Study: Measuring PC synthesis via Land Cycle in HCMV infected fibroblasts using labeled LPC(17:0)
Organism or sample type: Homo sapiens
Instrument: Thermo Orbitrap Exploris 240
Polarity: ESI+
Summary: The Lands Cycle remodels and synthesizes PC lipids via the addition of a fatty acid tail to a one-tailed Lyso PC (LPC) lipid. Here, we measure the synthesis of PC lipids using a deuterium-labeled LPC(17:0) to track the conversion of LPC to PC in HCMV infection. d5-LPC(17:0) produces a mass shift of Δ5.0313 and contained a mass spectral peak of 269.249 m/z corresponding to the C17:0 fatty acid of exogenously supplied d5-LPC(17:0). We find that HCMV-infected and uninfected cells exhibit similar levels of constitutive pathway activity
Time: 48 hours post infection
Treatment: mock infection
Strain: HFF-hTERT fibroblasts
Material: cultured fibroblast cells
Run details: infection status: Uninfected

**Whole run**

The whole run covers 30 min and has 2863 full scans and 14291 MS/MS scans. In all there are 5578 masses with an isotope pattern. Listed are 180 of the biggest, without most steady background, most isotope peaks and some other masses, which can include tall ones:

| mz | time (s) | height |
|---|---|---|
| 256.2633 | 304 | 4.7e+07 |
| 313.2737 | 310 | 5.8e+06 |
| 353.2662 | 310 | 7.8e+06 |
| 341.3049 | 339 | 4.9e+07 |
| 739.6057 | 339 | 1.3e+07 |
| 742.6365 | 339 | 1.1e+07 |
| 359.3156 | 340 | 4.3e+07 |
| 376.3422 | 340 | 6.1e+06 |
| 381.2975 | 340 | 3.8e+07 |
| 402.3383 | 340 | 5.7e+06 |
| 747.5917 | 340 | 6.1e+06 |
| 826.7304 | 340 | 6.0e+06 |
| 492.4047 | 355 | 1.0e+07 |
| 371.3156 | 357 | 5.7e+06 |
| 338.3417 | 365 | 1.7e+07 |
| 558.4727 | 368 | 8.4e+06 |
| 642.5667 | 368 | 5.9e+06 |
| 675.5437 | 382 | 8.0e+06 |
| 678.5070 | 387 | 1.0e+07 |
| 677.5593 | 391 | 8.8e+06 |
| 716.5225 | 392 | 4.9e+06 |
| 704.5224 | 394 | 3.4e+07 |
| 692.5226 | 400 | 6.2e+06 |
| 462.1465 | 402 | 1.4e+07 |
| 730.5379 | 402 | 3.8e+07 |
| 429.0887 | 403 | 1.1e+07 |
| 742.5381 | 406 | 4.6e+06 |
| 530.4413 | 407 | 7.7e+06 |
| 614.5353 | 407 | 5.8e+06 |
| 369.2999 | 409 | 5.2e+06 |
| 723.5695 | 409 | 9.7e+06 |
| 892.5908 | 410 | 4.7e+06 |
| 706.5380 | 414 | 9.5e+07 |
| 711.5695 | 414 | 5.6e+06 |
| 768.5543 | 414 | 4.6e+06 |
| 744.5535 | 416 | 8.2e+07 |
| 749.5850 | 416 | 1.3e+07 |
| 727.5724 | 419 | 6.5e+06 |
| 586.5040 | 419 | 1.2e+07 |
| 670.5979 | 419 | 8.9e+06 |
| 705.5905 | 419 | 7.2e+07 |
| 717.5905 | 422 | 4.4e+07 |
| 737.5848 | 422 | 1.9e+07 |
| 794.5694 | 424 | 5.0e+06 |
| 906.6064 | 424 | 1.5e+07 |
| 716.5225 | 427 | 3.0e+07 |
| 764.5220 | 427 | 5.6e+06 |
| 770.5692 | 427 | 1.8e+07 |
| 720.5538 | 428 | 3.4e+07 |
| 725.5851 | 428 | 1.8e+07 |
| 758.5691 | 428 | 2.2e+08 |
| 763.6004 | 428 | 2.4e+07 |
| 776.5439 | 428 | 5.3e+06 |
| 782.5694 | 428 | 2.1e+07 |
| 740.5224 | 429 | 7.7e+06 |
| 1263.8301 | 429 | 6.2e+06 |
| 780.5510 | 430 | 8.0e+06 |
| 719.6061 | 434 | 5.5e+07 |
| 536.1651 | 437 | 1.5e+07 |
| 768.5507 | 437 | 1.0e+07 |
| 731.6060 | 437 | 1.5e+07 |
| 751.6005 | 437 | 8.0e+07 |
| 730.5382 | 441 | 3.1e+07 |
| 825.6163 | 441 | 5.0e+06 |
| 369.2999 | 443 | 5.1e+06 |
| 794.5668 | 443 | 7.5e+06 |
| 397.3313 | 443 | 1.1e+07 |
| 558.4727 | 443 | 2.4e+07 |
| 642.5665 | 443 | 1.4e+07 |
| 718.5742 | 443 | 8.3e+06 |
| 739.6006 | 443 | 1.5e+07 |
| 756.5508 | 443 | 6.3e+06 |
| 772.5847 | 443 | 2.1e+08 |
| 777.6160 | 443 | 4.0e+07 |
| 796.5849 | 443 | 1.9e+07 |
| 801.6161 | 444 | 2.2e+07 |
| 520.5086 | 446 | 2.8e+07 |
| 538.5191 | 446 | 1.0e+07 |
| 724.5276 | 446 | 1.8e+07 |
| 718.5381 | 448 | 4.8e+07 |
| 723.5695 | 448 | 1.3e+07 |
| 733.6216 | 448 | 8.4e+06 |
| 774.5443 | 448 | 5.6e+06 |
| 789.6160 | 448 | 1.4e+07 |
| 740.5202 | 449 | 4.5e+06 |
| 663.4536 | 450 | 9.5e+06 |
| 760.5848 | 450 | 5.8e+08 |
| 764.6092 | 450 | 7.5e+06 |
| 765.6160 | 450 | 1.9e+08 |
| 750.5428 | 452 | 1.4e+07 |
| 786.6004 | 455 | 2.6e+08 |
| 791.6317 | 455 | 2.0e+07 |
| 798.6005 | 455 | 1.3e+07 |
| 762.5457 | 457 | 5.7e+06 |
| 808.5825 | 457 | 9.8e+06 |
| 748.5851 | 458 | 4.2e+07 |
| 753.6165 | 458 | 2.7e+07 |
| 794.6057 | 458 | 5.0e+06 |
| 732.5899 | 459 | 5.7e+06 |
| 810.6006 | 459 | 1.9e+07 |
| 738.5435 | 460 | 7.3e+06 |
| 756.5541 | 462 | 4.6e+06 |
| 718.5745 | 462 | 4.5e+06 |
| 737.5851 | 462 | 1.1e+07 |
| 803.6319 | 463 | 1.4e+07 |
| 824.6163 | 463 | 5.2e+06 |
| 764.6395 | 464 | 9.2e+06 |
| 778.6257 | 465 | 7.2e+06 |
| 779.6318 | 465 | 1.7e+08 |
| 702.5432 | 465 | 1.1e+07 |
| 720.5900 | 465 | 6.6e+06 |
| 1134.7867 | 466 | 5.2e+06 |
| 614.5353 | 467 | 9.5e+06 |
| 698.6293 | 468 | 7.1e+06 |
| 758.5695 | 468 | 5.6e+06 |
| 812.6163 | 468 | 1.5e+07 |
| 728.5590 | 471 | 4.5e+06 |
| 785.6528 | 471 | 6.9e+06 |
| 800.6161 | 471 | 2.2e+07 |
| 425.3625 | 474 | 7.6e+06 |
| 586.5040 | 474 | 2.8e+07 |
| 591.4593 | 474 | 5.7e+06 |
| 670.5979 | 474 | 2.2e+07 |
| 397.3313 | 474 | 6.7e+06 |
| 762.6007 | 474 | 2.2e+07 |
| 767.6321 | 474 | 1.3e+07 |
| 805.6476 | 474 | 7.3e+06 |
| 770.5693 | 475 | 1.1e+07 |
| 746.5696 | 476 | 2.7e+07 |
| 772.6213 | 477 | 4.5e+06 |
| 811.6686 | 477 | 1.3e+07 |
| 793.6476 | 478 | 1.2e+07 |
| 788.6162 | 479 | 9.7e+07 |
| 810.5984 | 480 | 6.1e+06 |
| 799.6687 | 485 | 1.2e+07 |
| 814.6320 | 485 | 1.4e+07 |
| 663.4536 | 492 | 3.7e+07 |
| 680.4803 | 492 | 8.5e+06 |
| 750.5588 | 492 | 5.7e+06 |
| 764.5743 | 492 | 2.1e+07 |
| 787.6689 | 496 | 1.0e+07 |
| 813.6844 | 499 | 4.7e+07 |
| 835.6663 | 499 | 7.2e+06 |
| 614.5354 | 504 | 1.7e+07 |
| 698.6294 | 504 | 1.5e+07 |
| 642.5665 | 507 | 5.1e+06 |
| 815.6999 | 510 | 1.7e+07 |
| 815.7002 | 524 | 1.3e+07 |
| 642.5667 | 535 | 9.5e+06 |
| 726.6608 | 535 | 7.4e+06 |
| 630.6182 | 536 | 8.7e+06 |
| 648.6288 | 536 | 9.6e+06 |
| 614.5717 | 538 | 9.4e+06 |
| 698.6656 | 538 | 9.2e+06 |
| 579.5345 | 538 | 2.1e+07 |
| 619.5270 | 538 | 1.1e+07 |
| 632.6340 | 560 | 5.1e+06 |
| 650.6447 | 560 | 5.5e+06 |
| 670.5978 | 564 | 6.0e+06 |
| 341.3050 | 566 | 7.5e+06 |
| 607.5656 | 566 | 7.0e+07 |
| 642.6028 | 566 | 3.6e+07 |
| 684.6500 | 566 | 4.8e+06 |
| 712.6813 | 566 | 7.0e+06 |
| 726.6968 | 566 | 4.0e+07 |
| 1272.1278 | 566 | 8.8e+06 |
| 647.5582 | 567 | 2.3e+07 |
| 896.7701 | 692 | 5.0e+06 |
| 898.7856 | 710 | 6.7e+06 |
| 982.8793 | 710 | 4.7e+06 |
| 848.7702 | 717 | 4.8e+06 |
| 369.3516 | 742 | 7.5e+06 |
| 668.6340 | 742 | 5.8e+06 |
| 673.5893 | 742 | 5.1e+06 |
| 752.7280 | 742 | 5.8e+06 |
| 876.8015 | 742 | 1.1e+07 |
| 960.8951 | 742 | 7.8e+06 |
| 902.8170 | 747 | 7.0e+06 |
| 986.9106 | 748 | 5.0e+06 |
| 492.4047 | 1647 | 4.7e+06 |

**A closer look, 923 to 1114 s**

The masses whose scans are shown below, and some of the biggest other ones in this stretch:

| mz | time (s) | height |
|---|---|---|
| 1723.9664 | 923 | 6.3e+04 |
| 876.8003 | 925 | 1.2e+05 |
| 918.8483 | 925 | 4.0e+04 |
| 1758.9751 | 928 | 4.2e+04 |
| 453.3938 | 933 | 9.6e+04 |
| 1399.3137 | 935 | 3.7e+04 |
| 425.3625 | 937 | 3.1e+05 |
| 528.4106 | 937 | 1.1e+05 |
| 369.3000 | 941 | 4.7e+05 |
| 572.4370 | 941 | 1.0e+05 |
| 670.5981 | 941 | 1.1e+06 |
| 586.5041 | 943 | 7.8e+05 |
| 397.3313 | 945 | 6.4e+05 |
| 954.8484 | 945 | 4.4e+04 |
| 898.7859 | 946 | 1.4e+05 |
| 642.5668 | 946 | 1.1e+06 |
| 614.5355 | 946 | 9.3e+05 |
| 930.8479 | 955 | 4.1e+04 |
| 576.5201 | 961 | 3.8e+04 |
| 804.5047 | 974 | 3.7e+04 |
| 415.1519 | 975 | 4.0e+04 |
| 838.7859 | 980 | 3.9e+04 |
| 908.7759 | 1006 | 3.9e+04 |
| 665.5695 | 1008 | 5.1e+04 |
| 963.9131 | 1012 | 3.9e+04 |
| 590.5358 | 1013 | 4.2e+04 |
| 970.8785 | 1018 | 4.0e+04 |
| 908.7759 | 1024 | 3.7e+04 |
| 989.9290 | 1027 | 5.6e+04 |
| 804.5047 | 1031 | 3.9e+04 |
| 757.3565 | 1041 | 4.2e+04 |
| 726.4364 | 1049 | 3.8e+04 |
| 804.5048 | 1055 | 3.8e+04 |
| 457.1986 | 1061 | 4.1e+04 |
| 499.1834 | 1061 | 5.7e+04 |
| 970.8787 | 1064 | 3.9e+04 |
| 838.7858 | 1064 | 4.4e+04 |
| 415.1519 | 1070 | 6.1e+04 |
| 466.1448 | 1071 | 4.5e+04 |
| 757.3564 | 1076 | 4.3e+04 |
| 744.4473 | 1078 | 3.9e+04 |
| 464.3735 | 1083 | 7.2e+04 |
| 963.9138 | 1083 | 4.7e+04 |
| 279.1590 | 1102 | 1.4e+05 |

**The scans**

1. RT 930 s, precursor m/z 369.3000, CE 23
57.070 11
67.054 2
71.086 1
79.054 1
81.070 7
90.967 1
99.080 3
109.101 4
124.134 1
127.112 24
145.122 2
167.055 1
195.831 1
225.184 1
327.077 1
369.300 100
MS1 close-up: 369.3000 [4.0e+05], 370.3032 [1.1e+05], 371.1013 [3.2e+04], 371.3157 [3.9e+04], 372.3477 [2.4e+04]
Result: Assigned ions: 127.112 C8H15O+, 81.070 C6H9+, 57.070 C4H9+. The ion is C22H41O4+.

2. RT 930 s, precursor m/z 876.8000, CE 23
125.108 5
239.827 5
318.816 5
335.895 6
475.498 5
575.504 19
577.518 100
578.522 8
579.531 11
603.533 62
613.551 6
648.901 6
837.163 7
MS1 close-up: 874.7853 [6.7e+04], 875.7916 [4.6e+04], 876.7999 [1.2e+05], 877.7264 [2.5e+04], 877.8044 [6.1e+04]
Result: Level 3: TG 52:2 | C55H102O6 | [M+NH4]+. Sum composition; the individual chains are not resolved.

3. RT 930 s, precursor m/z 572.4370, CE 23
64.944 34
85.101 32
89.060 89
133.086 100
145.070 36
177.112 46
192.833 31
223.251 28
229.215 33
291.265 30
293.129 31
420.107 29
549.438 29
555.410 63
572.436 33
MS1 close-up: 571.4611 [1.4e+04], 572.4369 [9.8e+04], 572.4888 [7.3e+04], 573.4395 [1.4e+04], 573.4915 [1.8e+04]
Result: Ion C28H62NO10+, likely [M+NH4]+ of C28H58O10; structure open. Class: Organooxygen compounds.
Structure candidates for C28H58O10 [M+NH4]+, most likely first:
- CCCCCCCCCCOCCOCCOCCOCCOCCOCCOCCOCCOCCO (0.55)
- CC(C)CCCCCCCOCCOCCOCCOCCOCCOCCOCCOCCOCCO (0.04)
- not listed (0.41)

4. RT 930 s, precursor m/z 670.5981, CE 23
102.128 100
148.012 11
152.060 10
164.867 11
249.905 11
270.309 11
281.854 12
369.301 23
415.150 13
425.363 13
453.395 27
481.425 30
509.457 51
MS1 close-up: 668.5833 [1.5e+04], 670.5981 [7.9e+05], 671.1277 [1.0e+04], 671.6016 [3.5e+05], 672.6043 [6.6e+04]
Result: The ion is C40H80NO6+.

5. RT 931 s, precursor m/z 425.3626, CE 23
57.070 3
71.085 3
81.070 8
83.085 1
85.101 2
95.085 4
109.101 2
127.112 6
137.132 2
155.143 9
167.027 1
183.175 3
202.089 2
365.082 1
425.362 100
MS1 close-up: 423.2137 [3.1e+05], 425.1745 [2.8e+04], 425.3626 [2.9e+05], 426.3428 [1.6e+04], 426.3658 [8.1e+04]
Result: The ion is C26H49O4+. Possibly formed in the source.

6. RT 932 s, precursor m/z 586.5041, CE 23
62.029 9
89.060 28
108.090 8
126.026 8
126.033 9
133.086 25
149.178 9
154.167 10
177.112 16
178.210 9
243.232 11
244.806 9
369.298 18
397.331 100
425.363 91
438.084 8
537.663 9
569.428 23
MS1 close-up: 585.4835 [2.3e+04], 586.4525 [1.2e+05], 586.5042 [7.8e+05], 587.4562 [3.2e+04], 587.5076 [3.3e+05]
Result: Peaks explained: 425.363 C26H49O4+, 397.331 C24H45O4+, 243.232 C15H31O2+. Best ion formula, uncertain: C34H68NO6+.

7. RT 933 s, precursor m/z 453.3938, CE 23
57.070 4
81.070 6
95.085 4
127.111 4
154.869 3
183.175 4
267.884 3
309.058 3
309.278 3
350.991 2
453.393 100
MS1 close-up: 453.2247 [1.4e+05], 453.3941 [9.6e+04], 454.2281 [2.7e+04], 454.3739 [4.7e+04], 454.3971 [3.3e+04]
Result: The ion is C28H53O4+.

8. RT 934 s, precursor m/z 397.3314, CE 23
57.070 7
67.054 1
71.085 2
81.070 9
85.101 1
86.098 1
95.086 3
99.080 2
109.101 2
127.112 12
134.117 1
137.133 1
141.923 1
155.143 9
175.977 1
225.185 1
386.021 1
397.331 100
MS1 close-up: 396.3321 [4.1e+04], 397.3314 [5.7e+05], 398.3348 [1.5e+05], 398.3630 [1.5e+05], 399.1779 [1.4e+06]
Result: The ion is C24H45O4+. Class: Fatty Acyls.

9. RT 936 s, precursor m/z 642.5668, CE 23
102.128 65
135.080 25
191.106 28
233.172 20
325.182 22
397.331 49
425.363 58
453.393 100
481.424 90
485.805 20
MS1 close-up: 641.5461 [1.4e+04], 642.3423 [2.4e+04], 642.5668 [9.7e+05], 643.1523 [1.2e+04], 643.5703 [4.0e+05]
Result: The ion is C38H76NO6+.

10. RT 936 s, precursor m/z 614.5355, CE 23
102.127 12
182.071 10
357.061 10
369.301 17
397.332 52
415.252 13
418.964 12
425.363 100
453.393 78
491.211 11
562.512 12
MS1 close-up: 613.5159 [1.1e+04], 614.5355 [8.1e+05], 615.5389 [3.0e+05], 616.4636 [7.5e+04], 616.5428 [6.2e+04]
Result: Assigned product ions: 453.393 C28H53O4+, 425.363 C26H49O4+, 397.332 C24H45O4+. Ion C36H72NO6+, likely [M+NH4]+ of C36H68O6; structure open. Class: Glycerolipids.

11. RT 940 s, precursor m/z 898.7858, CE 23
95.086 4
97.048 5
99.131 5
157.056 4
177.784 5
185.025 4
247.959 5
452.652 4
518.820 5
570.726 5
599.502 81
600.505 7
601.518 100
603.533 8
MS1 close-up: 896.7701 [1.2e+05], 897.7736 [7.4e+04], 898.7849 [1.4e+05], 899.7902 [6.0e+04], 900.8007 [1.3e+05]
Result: Lipid: TG 54:5 (C57H100O6, [M+NH4]+). Only the total of carbons and double bonds is known.

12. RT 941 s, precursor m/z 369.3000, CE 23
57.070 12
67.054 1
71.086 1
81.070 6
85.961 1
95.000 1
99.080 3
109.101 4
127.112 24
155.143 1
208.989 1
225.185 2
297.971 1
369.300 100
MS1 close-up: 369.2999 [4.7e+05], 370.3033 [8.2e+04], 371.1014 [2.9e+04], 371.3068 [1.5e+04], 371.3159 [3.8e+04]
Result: The ion is C22H41O4+.

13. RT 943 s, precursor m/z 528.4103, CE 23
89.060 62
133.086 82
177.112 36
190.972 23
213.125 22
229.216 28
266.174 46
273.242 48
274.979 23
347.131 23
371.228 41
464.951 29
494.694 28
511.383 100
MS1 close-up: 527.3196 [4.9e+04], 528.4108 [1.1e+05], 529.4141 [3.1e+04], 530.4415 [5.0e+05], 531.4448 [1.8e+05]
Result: Assigned ions: 511.383 C26H55O9+, 133.086 C6H13O3+. The ion is C26H58NO9+.

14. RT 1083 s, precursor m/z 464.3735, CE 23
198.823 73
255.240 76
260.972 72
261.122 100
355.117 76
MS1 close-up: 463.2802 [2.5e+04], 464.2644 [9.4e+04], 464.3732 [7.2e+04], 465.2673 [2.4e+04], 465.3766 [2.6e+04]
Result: Best ion formula, uncertain: C28H50NO4+. Much of the strong signal is not assigned to this ion. The spectrum may be mixed.

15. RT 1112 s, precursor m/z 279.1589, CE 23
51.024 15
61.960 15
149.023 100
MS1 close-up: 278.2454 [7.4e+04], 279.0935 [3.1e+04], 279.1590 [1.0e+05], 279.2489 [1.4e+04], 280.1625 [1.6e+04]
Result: The ion is C16H23O4+.

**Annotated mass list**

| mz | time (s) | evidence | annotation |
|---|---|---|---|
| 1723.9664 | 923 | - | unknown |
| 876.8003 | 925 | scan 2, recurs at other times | TG 52:2, C55H102O6 [M+NH4]+ (perhaps background, or a peak's tail) |
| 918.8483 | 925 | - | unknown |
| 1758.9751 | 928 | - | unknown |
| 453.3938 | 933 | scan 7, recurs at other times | C28H53O4+ (perhaps background, or a peak's tail) |
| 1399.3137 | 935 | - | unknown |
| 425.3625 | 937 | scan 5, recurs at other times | C26H49O4+ (perhaps background, or a peak's tail) |
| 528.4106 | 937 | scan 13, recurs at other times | C26H58NO9+ (perhaps background, or a peak's tail) |
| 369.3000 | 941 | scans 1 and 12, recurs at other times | C22H41O4+ (perhaps background, or a peak's tail) |
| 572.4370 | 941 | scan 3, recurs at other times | probably C28H58O10 [M+NH4]+ (perhaps background, or a peak's tail) |
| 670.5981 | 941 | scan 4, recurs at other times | C40H80NO6+ (perhaps background, or a peak's tail) |
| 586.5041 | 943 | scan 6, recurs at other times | tentatively C34H68NO6+ (perhaps background, or a peak's tail) |
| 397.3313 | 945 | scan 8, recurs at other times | C24H45O4+ (perhaps background, or a peak's tail) |
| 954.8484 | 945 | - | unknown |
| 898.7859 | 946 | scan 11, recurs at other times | TG 54:5, C57H100O6 [M+NH4]+ (perhaps background, or a peak's tail) |
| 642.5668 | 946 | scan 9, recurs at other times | C38H76NO6+ (perhaps background, or a peak's tail) |
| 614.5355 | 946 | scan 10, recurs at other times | probably C36H68O6 [M+NH4]+ (perhaps background, or a peak's tail) |
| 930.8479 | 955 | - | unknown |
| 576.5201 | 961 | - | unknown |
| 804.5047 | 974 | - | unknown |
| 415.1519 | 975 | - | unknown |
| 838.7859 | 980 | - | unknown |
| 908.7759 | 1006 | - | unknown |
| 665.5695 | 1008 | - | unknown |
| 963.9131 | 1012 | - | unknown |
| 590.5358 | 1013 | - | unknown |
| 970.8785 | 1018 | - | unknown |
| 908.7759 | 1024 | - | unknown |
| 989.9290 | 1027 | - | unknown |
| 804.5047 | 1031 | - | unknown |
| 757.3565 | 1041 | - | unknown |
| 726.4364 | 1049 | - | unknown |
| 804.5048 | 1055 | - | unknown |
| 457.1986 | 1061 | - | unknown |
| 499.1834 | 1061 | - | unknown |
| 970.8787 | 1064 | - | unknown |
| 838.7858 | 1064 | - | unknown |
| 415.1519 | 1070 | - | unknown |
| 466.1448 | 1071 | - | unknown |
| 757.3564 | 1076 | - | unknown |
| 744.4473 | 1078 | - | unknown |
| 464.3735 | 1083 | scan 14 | tentatively C28H50NO4+ (the spectrum may be mixed) |
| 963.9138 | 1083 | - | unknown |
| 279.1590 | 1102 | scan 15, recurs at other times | C16H23O4+ (perhaps background, or a peak's tail) |